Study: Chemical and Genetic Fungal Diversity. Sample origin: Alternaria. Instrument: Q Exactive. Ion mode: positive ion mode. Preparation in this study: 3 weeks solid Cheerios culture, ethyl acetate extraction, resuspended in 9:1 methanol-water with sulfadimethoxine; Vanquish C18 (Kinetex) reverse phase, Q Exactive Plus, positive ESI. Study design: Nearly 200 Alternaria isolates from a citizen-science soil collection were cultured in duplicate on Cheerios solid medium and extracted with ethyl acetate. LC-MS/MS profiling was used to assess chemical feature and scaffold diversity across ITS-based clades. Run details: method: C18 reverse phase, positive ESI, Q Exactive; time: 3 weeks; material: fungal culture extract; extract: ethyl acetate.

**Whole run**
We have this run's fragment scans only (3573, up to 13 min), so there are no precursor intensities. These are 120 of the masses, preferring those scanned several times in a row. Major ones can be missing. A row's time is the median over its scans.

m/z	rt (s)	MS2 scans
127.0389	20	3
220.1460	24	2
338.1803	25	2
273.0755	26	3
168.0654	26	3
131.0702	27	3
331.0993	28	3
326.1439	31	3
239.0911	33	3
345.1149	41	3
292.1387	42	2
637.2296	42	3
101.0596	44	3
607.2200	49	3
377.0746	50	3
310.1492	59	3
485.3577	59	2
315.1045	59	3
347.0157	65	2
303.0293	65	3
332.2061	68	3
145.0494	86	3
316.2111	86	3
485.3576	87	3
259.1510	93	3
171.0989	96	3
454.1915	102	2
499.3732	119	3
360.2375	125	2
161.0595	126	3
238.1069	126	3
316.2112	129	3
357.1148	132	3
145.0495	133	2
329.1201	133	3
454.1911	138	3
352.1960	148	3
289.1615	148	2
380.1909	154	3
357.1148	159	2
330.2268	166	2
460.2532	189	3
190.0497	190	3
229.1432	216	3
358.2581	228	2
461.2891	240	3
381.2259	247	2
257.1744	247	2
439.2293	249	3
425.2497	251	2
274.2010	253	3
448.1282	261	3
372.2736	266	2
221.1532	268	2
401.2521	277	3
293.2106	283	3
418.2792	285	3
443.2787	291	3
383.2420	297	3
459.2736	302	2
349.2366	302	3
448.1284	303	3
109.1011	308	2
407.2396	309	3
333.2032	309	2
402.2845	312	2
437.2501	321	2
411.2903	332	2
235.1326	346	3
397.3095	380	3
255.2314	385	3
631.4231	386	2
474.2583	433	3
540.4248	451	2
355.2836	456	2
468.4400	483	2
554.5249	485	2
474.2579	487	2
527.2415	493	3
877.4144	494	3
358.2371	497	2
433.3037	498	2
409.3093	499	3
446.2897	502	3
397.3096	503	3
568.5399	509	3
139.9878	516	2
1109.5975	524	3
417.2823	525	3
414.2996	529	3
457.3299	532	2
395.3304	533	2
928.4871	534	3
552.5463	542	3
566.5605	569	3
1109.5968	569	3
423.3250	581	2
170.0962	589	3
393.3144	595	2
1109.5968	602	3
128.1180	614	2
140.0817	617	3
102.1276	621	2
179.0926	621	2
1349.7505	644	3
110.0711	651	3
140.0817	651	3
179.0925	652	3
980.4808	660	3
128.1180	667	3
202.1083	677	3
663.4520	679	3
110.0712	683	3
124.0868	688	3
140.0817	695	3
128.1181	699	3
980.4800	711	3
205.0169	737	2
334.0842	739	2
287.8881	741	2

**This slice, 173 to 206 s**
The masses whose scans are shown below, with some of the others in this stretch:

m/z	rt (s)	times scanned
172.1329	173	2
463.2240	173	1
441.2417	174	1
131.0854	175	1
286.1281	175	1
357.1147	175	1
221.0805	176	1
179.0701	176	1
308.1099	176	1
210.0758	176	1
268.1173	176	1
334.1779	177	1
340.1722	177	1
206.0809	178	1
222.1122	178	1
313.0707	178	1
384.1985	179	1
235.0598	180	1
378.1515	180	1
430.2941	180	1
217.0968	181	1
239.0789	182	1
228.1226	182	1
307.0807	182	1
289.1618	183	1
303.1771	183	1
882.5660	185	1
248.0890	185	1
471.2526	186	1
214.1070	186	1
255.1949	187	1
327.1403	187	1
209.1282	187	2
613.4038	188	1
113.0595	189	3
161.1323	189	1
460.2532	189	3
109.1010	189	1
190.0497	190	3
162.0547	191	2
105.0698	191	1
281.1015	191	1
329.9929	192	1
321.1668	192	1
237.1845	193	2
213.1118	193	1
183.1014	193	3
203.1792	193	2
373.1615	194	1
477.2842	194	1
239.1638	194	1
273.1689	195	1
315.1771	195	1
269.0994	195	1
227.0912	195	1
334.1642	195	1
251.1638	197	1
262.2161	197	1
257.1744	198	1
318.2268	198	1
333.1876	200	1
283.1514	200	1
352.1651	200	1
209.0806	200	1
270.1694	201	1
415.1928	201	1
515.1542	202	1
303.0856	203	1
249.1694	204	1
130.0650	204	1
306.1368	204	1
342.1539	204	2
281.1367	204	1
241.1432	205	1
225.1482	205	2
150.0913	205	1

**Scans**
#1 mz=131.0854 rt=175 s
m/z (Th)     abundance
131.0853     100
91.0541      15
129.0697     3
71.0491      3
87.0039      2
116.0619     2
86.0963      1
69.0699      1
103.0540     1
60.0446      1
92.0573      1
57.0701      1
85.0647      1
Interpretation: Composition C10H11+; not identified further.
Peak assignments: 91.0541 = C7H7+ (C3H4 lost); 103.0540 = C8H7+ (C2H4 lost); 116.0619 = C9H8+•; 131.0853 = precursor

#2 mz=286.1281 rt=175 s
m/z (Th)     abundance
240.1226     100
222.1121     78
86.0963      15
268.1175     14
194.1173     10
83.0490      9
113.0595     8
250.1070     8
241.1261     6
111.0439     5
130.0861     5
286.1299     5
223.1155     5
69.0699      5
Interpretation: Likely formula C13H19NO6 ([M+H]+, ion C13H20NO6+). Class: Carboxylic acids and derivatives.
Peak assignments: 69.0699 = C5H9+; 83.0490 = C5H7O+; 86.0963 = C5H12N+; 111.0439 = C6H7O2+ (C7H13NO4 lost); 113.0595 = C6H9O2+ (C7H11NO4 lost); 130.0861 = C6H12NO2+ (C7H8O4 lost); 194.1173 = C11H16NO2+ (C2H4O4 lost); 222.1121 = C12H16NO3+ (CH2O2 + H2O lost); 240.1226 = C12H18NO4+ (CH2O2 lost); 250.1070 = C13H16NO4+ (2 H2O lost); 268.1175 = C13H18NO5+ (H2O lost); 286.1299 = precursor

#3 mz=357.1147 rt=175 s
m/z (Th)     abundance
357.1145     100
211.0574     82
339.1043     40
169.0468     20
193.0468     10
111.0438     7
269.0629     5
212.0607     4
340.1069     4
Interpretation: Likely formula C14H22O9 ([M+Na]+, ion C14H22NaO9+).
Peak assignments: 111.0438 = C6H7O2+; 169.0468 = C6H10NaO4+ (C8H12O5 lost); 193.0468 = C8H10NaO4+ (C6H12O5 lost); 211.0574 = C8H12NaO5+ (C6H10O4 lost); 269.0629 = C10H14NaO7+ (C4H8O2 lost); 339.1043 = C14H20NaO8+ (H2O lost); 357.1145 = precursor

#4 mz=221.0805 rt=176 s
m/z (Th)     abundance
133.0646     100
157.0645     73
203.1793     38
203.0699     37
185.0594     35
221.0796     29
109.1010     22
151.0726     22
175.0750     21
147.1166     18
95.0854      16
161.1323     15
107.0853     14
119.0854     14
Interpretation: Composition C12H13O4+; not identified further.
Peak assignments: 107.0853 = C8H11+ (C4H2O4 lost); 119.0854 = C9H11+ (C3H2O4 lost); 133.0646 = C9H9O+ (C3H4O3 lost); 157.0645 = C11H9O+ (CH2O2 + H2O lost); 175.0750 = C11H11O2+ (CH2O2 lost); 185.0594 = C12H9O2+ (2 H2O lost); 203.0699 = C12H11O3+ (H2O lost); 221.0796 = precursor

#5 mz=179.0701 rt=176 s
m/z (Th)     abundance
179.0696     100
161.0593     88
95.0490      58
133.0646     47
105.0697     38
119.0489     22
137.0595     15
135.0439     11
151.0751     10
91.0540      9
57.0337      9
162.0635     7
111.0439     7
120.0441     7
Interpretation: Likely formula C10H10O3 ([M+H]+, ion C10H11O3+).
Peak assignments: 57.0337 = C3H5O+ (C7H6O2 lost); 91.0540 = C7H7+ (C3H4O3 lost); 95.0490 = C6H7O+ (C4H4O2 lost); 105.0697 = C8H9+ (C2H2O3 lost); 111.0439 = C6H7O2+ (C4H4O lost); 119.0489 = C8H7O+ (C2H4O2 lost); 133.0646 = C9H9O+ (CH2O2 lost); 135.0439 = C8H7O2+ (C2H4O lost); 137.0595 = C8H9O2+ (C2H2O lost); 151.0751 = C9H11O2+ (CO lost); 161.0593 = C10H9O2+ (H2O lost); 179.0696 = precursor

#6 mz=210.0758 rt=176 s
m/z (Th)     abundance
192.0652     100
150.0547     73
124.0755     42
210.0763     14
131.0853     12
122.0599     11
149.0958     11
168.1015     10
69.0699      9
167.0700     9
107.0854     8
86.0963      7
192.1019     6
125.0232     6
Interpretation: Likely formula C10H11NO4 ([M+H]+, ion C10H12NO4+).
Peak assignments: 69.0699 = C5H9+ (C5H3NO4 lost); 107.0854 = C8H11+ (C2HNO4 lost); 122.0599 = C7H8NO+ (C3H4O3 lost); 124.0755 = C7H10NO+ (C3H2O3 lost); 125.0232 = C6H5O3+ (C4H7NO lost); 150.0547 = C8H8NO2+ (C2H4O2 lost); 167.0700 = C9H11O3+ (HNCO lost); 192.0652 = C10H10NO3+ (H2O lost); 210.0763 = precursor

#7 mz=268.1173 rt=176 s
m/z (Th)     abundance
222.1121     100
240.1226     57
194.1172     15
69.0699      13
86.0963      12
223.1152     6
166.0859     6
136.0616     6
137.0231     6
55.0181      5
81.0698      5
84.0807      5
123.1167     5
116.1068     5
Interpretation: Appears at about the same time as scan 2, and together they fit one molecule, C13H19NO6, as [M+H]+ there and [M+H-H2O]+ here. The ion is then C13H18NO5+.
Peak assignments: 55.0181 = C3H3O+; 69.0699 = C5H9+ (C8H9NO5 lost); 81.0698 = C6H9+ (C7H9NO5 lost); 84.0807 = C5H10N+ (C8H8O5 lost); 86.0963 = C5H12N+ (C8H6O5 lost); 116.1068 = C6H14NO+ (C7H4O4 lost); 123.1167 = C9H15+ (C4H3NO5 lost); 137.0231 = C7H5O3+ (C6H13NO2 lost); 166.0859 = C9H12NO2+ (C4H6O3 lost); 194.1172 = C11H16NO2+ (C2H2O3 lost); 222.1121 = C12H16NO3+ (CH2O2 lost); 240.1226 = C12H18NO4+ (CO lost)

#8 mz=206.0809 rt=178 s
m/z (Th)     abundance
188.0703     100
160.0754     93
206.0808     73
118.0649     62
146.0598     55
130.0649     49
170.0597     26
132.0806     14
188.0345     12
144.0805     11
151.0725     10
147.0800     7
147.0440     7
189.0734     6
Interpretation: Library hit: Indolelactic acid; C11H11NO3; [M+H]+; O=C(O)C(O)Cc1c[nH]c2ccccc12. Stereochemistry is not determined. Compound class: Organoheterocyclic compounds / Indoles and derivatives.
Peak assignments: 118.0649 = C8H8N+ (piece *c1c[nH]c2ccccc12); 130.0649 = C9H8N+ indolylmethyl (quinolinium); 132.0806 = C9H10N+ (piece *Cc1c[nH]c2ccccc12); 144.0805 = C10H10N+ (CH2O3 lost); 146.0598 = C9H8NO+ (C2H4O2 lost); 160.0754 = C10H10NO+ (CH2O2 lost); 170.0597 = C11H8NO+ (2 H2O lost); 188.0703 = C11H10NO2+ (H2O lost); 206.0808 = precursor

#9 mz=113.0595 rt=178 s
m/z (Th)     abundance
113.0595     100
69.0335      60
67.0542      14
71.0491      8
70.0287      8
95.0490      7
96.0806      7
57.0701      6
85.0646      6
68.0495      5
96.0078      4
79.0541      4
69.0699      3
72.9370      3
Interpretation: Composition C6H9O2+; not identified further.
Peak assignments: 57.0701 = C4H9+ (C2O2 lost); 67.0542 = C5H7+ (CH2O2 lost); 69.0335 = C4H5O+ (C2H4O lost); 69.0699 = C5H9+ (CO2 lost); 71.0491 = C4H7O+ (C2H2O lost); 85.0646 = C5H9O+ (CO lost); 95.0490 = C6H7O+ (H2O lost); 113.0595 = precursor
Candidates for C6H10O3 [M+H-H2O]+, with the chance of each: 0.14 (Hydroxyethyl)methacrylate, C=C(C)C(=O)OCCO; 0.86 not listed

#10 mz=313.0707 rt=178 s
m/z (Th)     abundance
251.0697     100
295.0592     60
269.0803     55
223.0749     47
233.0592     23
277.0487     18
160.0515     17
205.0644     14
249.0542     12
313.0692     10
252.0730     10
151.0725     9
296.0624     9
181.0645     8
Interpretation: Formula C17H12O6, ion [M+H]+. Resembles 4-(3,4-dihydroxyphenyl)-6,7-dihydroxynaphthalene-2-carboxylic acid (O=C(O)c1cc(-c2ccc(O)c(O)c2)c2cc(O)c(O)cc2c1) but not peak for peak; possibly an isomer. Compound class: Benzenoids > Naphthalenes.
Peak assignments: 160.0515 = C10H8O2+•; 181.0645 = C13H9O+ (C4H4O5 lost); 205.0644 = C15H9O+ (C2H4O5 lost); 223.0749 = C15H11O2+ (C2H2O4 lost); 233.0592 = C16H9O2+ (CH4O4 lost); 249.0542 = C16H9O3+ (CH2O2 + H2O lost); 251.0697 = C16H11O3+ (CH2O3 lost); 269.0803 = C16H13O4+ (CO2 lost); 277.0487 = C17H9O4+ (2 H2O lost); 295.0592 = C17H11O5+ (H2O lost); 313.0692 = precursor

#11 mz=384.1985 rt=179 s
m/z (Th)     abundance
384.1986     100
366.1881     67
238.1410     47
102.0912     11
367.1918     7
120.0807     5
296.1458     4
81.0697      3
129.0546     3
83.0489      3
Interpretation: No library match. Formula candidates: C17H31NNaO7+, score 0.90. Top candidate: [M+Na]+ of C17H31NO7. Assuming C17H31NNaO7+: assigned product ions: 366.1881 C17H29NNaO6+, 296.1458 C13H23NNaO5+, 238.1410 C11H21NNaO3+, 129.0546 C6H9O3+, 120.0807 C8H10N+, 102.0912 C5H12NO+, 83.0489 C5H7O+, 81.0697 C6H9+. Losses from the precursor: H2O to 366.1881, C6H10O4 to 238.1410.

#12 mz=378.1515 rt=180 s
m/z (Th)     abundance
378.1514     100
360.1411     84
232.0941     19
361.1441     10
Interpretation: Likely formula C17H25NO7 ([M+Na]+, ion C17H25NNaO7+).
Peak assignments: 232.0941 = C11H15NNaO3+ (C6H10O4 lost); 360.1411 = C17H23NNaO6+ (H2O lost); 378.1514 = precursor

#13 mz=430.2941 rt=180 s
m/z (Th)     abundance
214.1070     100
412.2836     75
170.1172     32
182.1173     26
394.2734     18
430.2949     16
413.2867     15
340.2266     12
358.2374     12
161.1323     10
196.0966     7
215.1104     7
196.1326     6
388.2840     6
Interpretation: Level 2: C26H39NO4 | [M+H]+ | CCC(C)c1c(O)c(C(=O)C2C3C(C)CC(C)CC3C=CC2C2(C)OC2C)c(O)n1C No standard was run, so an isomer is possible.
Peak assignments: 161.1323 = C12H17+; 170.1172 = C9H16NO2+ (piece *c1c(O)c(C(C)CC)n(C)c1O); 182.1173 = C10H16NO2+; 196.0966 = C10H14NO3+ (piece *C(=O)c1c(O)c(C(C)CC)n(C)c1O); 196.1326 = C11H18NO2+; 214.1070 = C10H16NO4+; 340.2266 = C22H30NO2+ (C4H10O2 lost); 358.2374 = C22H32NO3+ (piece *C1C=CC2CC(C)CC(C)C2C1C(=O)c1c(O)c(C(C)CC)n(C)c1O); 388.2840 = C24H38NO3+ (C2H2O lost); 394.2734 = C26H36NO2+ (2 H2O lost); 412.2836 = C26H38NO3+ (H2O lost); 430.2949 = precursor

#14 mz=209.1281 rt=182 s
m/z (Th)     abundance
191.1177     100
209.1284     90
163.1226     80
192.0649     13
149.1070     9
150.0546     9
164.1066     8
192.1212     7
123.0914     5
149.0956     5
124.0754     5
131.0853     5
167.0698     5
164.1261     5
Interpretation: Composition C11H17N2O2+; not identified further.
Peak assignments: 123.0914 = C7H11N2+ (C4H6O2 lost); 124.0754 = C7H10NO+ (C4H7NO lost); 131.0853 = C10H11+ (CH6N2O2 lost); 149.0956 = C10H13O+ (CH4N2O lost); 149.1070 = C9H13N2+ (C2H4O2 lost); 150.0546 = C8H8NO2+ (C3H9N lost); 163.1226 = C10H15N2+ (CH2O2 lost); 164.1066 = C10H14NO+ (CH3NO lost); 191.1177 = C11H15N2O+ (H2O lost); 209.1284 = precursor

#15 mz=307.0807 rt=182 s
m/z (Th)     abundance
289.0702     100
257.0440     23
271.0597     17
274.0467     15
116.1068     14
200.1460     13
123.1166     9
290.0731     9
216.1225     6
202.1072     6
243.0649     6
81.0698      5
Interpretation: Likely formula C15H14O7 ([M+H]+, ion C15H15O7+).
Peak assignments: 81.0698 = C6H9+; 243.0649 = C14H11O4+ (CH2O2 + H2O lost); 257.0440 = C14H9O5+; 271.0597 = C15H11O5+ (2 H2O lost); 274.0467 = C14H10O6+•; 289.0702 = C15H13O6+ (H2O lost)
Candidates for C15H14O7 [M+H]+, with the chance of each: 0.39 Fusarubin, COC1=CC(=O)c2c(O)c3c(c(O)c2C1=O)CC(C)(O)OC3; 0.04 COc1cc(O)c2c(c1O)C(=O)C1=C(COC(C)(O)C1)C2=O; 0.57 not listed

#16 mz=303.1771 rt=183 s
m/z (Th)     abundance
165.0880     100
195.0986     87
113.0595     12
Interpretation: Composition C11H23N6O4+; not identified further.
Peak assignments: 113.0595 = C6H9O2+ (C5H14N6O2 lost); 165.0880 = C6H9N6+

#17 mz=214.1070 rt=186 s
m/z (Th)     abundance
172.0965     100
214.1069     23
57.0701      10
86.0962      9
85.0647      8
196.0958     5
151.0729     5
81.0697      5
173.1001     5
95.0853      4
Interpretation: Composition C10H16NO4+; not identified further.
Peak assignments: 57.0701 = C4H9+ (C6H7NO4 lost); 81.0697 = C6H9+ (C4H7NO4 lost); 85.0647 = C5H9O+ (C5H7NO3 lost); 86.0962 = C5H12N+ (C5H4O4 lost); 95.0853 = C7H11+ (C3H5NO4 lost); 172.0965 = C8H14NO3+ (C2H2O lost); 196.0958 = C10H14NO3+ (H2O lost); 214.1069 = precursor

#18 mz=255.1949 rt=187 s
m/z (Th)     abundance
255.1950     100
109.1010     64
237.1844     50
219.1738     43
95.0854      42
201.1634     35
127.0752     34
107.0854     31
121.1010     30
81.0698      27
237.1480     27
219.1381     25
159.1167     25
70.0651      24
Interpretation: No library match. No formula scored well. Losses from the precursor: H2O to 237.1844, 2 H2O to 219.1738, 3 H2O to 201.1634. By mass alone: 127.0752 C7H11O2+, 109.1010 C8H13+, 107.0854 C8H11+, 95.0854 C7H11+, 81.0698 C6H9+.

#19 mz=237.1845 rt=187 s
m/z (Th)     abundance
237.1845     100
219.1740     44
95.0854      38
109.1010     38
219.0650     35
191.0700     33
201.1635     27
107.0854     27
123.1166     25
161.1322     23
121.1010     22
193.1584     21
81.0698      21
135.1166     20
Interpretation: Composition C15H25O2+; not identified further.
Peak assignments: 81.0698 = C6H9+ (C9H16O2 lost); 95.0854 = C7H11+ (C8H14O2 lost); 107.0854 = C8H11+ (C7H14O2 lost); 109.1010 = C8H13+ (C7H12O2 lost); 123.1166 = C9H15+ (C6H10O2 lost); 135.1166 = C10H15+ (C5H10O2 lost); 161.1322 = C12H17+ (C3H8O2 lost); 193.1584 = C13H21O+ (C2H4O lost); 201.1635 = C15H21+ (2 H2O lost); 219.1740 = C15H23O+ (H2O lost); 237.1845 = precursor

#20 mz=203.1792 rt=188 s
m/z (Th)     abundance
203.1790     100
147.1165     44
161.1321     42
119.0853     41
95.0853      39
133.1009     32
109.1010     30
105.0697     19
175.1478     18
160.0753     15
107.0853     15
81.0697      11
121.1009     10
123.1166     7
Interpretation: Composition C15H23+; not identified further.
Peak assignments: 81.0697 = C6H9+ (C9H14 lost); 95.0853 = C7H11+ (C8H12 lost); 105.0697 = C8H9+ (C7H14 lost); 107.0853 = C8H11+ (C7H12 lost); 109.1010 = C8H13+ (C7H10 lost); 119.0853 = C9H11+ (C6H12 lost); 123.1166 = C9H15+ (C6H8 lost); 133.1009 = C10H13+ (C5H10 lost); 147.1165 = C11H15+ (C4H8 lost); 161.1321 = C12H17+ (C3H6 lost); 175.1478 = C13H19+ (C2H4 lost); 203.1790 = precursor

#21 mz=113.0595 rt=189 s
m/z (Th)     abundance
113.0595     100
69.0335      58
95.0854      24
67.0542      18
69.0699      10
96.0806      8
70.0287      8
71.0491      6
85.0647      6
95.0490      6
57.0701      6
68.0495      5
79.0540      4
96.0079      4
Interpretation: Composition C6H9O2+; not identified further.
Peak assignments: 57.0701 = C4H9+ (C2O2 lost); 67.0542 = C5H7+ (CH2O2 lost); 69.0335 = C4H5O+ (C2H4O lost); 69.0699 = C5H9+ (CO2 lost); 71.0491 = C4H7O+ (C2H2O lost); 85.0647 = C5H9O+ (CO lost); 95.0490 = C6H7O+ (H2O lost); 113.0595 = precursor
Candidates for C6H10O3 [M+H-H2O]+, with the chance of each: 0.14 (Hydroxyethyl)methacrylate, C=C(C)C(=O)OCCO; 0.86 not listed

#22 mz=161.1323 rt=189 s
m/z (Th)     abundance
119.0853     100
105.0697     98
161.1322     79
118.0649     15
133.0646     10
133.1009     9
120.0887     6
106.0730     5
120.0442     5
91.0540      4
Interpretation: Composition C12H17+; not identified further.
Peak assignments: 91.0540 = C7H7+ (C5H10 lost); 105.0697 = C8H9+ (C4H8 lost); 119.0853 = C9H11+ (C3H6 lost); 133.1009 = C10H13+ (C2H4 lost); 161.1322 = precursor
Candidates for C12H18O [M+H-H2O]+, with the chance of each: 0.06 1-ethenyl-2-methyl-5-prop-1-en-2-ylcyclohex-2-en-1-ol, C=CC1(O)CC(C(=C)C)CC=C1C; 0.06 CC1(C)C2CC=C(C3(O)CC3)C1C2; 0.04 3-(6,6-dimethyl-2-bicyclo[3.1.1]hept-2-enyl)prop-2-en-1-ol, CC1(C)C2CC=C(C=CCO)C1C2; 0.03 4,7-dimethyl-2,3,4,4a,5,6-hexahydronaphthalen-2-ol, CC1=CC2=CC(O)CC(C)C2CC1; 0.81 not listed

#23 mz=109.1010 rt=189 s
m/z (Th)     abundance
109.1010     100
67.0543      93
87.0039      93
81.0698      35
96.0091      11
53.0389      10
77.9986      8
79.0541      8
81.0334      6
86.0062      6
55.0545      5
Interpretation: Composition C8H13+; not identified further.
Peak assignments: 53.0389 = C4H5+ (C4H8 lost); 55.0545 = C4H7+ (C4H6 lost); 67.0543 = C5H7+ (C3H6 lost); 79.0541 = C6H7+ (C2H6 lost); 81.0698 = C6H9+ (C2H4 lost); 109.1010 = precursor

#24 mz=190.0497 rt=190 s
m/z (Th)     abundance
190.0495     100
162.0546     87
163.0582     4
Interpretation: Likely formula C10H7NO3 ([M+H]+, ion C10H8NO3+).
Peak assignments: 162.0546 = C9H8NO2+ (CO lost); 190.0495 = precursor
Candidates for C10H7NO3 [M+H]+, with the chance of each: 0.35 Kynurenic acid, O=C(O)c1cc(=O)c2ccccc2[nH]1; 0.09 8-hydroxy-2-quinolinecarboxylic acid, O=C(O)c1ccc2cccc(O)c2n1; 0.56 not listed

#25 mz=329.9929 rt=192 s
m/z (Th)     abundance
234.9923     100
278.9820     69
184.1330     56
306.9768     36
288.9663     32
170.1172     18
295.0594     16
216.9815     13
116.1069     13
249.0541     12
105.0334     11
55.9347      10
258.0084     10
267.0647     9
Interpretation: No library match. No formula scored well. By mass alone: 116.1069 C6H14NO+.

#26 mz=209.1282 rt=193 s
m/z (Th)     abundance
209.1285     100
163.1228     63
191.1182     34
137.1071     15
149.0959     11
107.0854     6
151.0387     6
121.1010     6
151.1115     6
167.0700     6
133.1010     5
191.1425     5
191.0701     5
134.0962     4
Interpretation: Composition C11H17N2O2+; not identified further.
Peak assignments: 107.0854 = C8H11+ (C3H6N2O2 lost); 133.1010 = C10H13+ (CH4N2O2 lost); 134.0962 = C9H12N+ (C2H5NO2 lost); 137.1071 = C8H13N2+ (C3H4O2 lost); 149.0959 = C10H13O+ (CH4N2O lost); 151.1115 = C10H15O+ (CH2N2O lost); 163.1228 = C10H15N2+ (CH2O2 lost); 191.1182 = C11H15N2O+ (H2O lost); 209.1285 = precursor

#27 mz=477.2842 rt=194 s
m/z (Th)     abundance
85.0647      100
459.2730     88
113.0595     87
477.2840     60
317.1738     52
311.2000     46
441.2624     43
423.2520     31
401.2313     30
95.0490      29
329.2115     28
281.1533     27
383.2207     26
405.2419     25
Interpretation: Composition C27H41O7+; not identified further.
Peak assignments: 85.0647 = C5H9O+; 95.0490 = C6H7O+; 113.0595 = C6H9O2+; 311.2000 = C21H27O2+ (C6H14O5 lost); 317.1738 = C19H25O4+ (C8H16O3 lost); 329.2115 = C21H29O3+ (C6H12O4 lost); 383.2207 = C24H31O4+; 401.2313 = C24H33O5+ (C3H8O2 lost); 405.2419 = C27H33O3+; 423.2520 = C27H35O4+ (3 H2O lost); 441.2624 = C27H37O5+ (2 H2O lost); 459.2730 = C27H39O6+ (H2O lost); 477.2840 = precursor

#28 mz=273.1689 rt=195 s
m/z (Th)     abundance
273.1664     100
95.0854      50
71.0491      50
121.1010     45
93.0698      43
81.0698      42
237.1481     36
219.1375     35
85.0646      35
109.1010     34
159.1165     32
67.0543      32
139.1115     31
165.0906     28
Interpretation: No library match. No formula scored well. Losses from the precursor: 2 H2O to 237.1481, 3 H2O to 219.1375. By mass alone: 139.1115 C9H15O+, 109.1010 C8H13+, 95.0854 C7H11+, 93.0698 C7H9+, 85.0646 C5H9O+, 81.0698 C6H9+, 71.0491 C4H7O+, 67.0543 C5H7+.

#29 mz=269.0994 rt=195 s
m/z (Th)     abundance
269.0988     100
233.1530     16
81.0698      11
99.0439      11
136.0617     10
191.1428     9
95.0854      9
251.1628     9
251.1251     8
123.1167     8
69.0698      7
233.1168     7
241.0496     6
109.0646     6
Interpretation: Composition C11H18NaO6+; not identified further. Another ion of the same compound would help confirm this.
Peak assignments: 69.0698 = C5H9+; 81.0698 = C6H9+ (C5H9NaO6 lost); 95.0854 = C7H11+ (C4H7NaO6 lost); 99.0439 = C5H7O2+ (C6H11NaO4 lost); 109.0646 = C7H9O+ (C4H9NaO5 lost); 123.1167 = C9H15+ (C2H3NaO6 lost); 269.0988 = precursor

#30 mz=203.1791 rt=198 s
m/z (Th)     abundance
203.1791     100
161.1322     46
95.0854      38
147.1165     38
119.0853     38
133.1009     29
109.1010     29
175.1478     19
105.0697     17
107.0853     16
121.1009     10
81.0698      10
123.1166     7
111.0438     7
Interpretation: Composition C15H23+; not identified further.
Peak assignments: 81.0698 = C6H9+ (C9H14 lost); 95.0854 = C7H11+ (C8H12 lost); 105.0697 = C8H9+ (C7H14 lost); 107.0853 = C8H11+ (C7H12 lost); 109.1010 = C8H13+ (C7H10 lost); 119.0853 = C9H11+ (C6H12 lost); 123.1166 = C9H15+ (C6H8 lost); 133.1009 = C10H13+ (C5H10 lost); 147.1165 = C11H15+ (C4H8 lost); 161.1322 = C12H17+ (C3H6 lost); 175.1478 = C13H19+ (C2H4 lost); 203.1791 = precursor

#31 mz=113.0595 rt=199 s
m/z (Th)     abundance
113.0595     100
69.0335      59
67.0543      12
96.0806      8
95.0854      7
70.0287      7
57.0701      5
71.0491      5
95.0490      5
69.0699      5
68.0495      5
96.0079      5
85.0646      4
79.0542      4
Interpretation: Composition C6H9O2+; not identified further.
Peak assignments: 57.0701 = C4H9+ (C2O2 lost); 67.0543 = C5H7+ (CH2O2 lost); 69.0335 = C4H5O+ (C2H4O lost); 69.0699 = C5H9+ (CO2 lost); 71.0491 = C4H7O+ (C2H2O lost); 85.0646 = C5H9O+ (CO lost); 95.0490 = C6H7O+ (H2O lost); 113.0595 = precursor
Candidates for C6H10O3 [M+H-H2O]+, with the chance of each: 0.14 (Hydroxyethyl)methacrylate, C=C(C)C(=O)OCCO; 0.86 not listed

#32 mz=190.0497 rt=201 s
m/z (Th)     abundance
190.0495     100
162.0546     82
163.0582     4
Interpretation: Likely formula C10H7NO3 ([M+H]+, ion C10H8NO3+).
Peak assignments: 162.0546 = C9H8NO2+ (CO lost); 190.0495 = precursor
Candidates for C10H7NO3 [M+H]+, with the chance of each: 0.34 Kynurenic acid, O=C(O)c1cc(=O)c2ccccc2[nH]1; 0.08 8-hydroxy-2-quinolinecarboxylic acid, O=C(O)c1ccc2cccc(O)c2n1; 0.58 not listed

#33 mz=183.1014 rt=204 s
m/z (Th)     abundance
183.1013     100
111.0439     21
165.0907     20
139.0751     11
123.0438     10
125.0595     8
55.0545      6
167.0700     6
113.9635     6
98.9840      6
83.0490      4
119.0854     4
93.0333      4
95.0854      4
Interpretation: Composition C10H15O3+; not identified further.
Peak assignments: 55.0545 = C4H7+ (C6H8O3 lost); 83.0490 = C5H7O+ (C5H8O2 lost); 93.0333 = C6H5O+ (C4H10O2 lost); 95.0854 = C7H11+ (C3H4O3 lost); 111.0439 = C6H7O2+ (C4H8O lost); 119.0854 = C9H11+ (CH2O2 + H2O lost); 123.0438 = C7H7O2+ (C3H8O lost); 125.0595 = C7H9O2+ (C3H6O lost); 139.0751 = C8H11O2+ (C2H4O lost); 165.0907 = C10H13O2+ (H2O lost); 167.0700 = C9H11O3+ (CH4 lost); 183.1013 = precursor

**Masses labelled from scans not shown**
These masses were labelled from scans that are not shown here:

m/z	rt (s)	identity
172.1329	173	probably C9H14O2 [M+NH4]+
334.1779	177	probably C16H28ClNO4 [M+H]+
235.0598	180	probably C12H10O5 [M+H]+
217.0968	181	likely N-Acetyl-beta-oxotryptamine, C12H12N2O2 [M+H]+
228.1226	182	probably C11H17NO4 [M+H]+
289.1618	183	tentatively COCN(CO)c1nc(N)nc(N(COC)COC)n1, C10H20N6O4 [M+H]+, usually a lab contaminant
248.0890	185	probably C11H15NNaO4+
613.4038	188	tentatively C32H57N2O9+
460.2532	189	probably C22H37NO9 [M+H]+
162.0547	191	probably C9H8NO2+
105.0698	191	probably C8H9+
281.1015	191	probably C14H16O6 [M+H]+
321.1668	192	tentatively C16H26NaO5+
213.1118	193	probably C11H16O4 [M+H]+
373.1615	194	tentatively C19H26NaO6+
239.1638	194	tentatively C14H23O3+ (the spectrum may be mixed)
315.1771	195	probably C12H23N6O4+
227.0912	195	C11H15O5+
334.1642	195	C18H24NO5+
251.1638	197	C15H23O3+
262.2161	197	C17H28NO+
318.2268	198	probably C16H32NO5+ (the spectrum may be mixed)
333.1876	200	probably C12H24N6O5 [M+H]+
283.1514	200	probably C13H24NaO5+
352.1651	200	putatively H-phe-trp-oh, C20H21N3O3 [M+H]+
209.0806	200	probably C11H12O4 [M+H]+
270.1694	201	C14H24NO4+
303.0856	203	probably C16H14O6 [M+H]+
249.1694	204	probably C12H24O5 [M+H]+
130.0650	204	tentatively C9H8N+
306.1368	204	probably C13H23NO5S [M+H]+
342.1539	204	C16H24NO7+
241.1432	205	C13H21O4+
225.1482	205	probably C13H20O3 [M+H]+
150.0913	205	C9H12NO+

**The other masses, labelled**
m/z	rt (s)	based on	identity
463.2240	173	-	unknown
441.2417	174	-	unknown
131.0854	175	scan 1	C10H11+
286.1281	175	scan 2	probably C13H19NO6 [M+H]+
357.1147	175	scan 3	probably C14H22O9 [M+Na]+
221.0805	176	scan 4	C12H13O4+
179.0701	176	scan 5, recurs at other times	probably C10H10O3 [M+H]+ (perhaps background, or a peak's tail)
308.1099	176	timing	probably [M+Na]+ of the molecule that gives 286.1281 (C13H19NO6)
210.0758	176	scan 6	probably C10H11NO4 [M+H]+
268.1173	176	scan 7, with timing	probably [M+H-H2O]+ of the molecule that gives 286.1281 (C13H19NO6)
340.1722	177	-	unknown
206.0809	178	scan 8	putatively Indolelactic acid, C11H11NO3 [M+H]+
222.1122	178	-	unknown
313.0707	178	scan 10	tentatively 4-(3,4-dihydroxyphenyl)-6,7-dihydroxynaphthalene-2-carboxylic acid or an isomer, C17H12O6 [M+H]+
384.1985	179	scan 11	unknown
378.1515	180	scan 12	probably C17H25NO7 [M+Na]+
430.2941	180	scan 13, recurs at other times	putatively CCC(C)c1c(O)c(C(=O)C2C3C(C)CC(C)CC3C=CC2C2(C)OC2C)c(O)n1C, C26H39NO4 [M+H]+ (perhaps background, or a peak's tail)
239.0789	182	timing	probably [M+Na]+ of the molecule that gives 217.0968 (likely N-Acetyl-beta-oxotryptamine)
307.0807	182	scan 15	probably C15H14O7 [M+H]+
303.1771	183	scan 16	C11H23N6O4+
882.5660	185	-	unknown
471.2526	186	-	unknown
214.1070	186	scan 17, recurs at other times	C10H16NO4+ (perhaps background, or a peak's tail)
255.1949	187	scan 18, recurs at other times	unknown (perhaps background, or a peak's tail)
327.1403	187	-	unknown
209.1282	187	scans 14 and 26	C11H17N2O2+
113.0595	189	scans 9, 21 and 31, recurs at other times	C6H9O2+ (perhaps background, or a peak's tail)
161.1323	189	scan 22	C12H17+
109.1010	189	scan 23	C8H13+
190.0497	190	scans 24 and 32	probably C10H7NO3 [M+H]+
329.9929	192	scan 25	unknown
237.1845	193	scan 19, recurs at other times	C15H25O2+ (perhaps background, or a peak's tail)
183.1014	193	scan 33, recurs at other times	C10H15O3+ (perhaps background, or a peak's tail)
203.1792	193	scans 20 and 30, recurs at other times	C15H23+ (perhaps background, or a peak's tail)
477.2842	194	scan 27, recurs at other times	C27H41O7+ (perhaps background, or a peak's tail)
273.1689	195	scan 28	unknown
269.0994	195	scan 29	probably C11H18NaO6+
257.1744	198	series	likely a PEG-type polymer or detergent, one of a series with steps of C2H4O
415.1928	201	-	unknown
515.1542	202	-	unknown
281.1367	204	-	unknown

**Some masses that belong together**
- At 175 s, 3 masses probably come from one molecule, C13H19NO6: 286.1281 [M+H]+, 308.1099 [M+Na]+ and 268.1173 [M+H-H2O]+.
- At 181 s, 2 masses probably come from one molecule, likely N-Acetyl-beta-oxotryptamine (C12H12N2O2): 217.0968 [M+H]+ and 239.0789 [M+Na]+.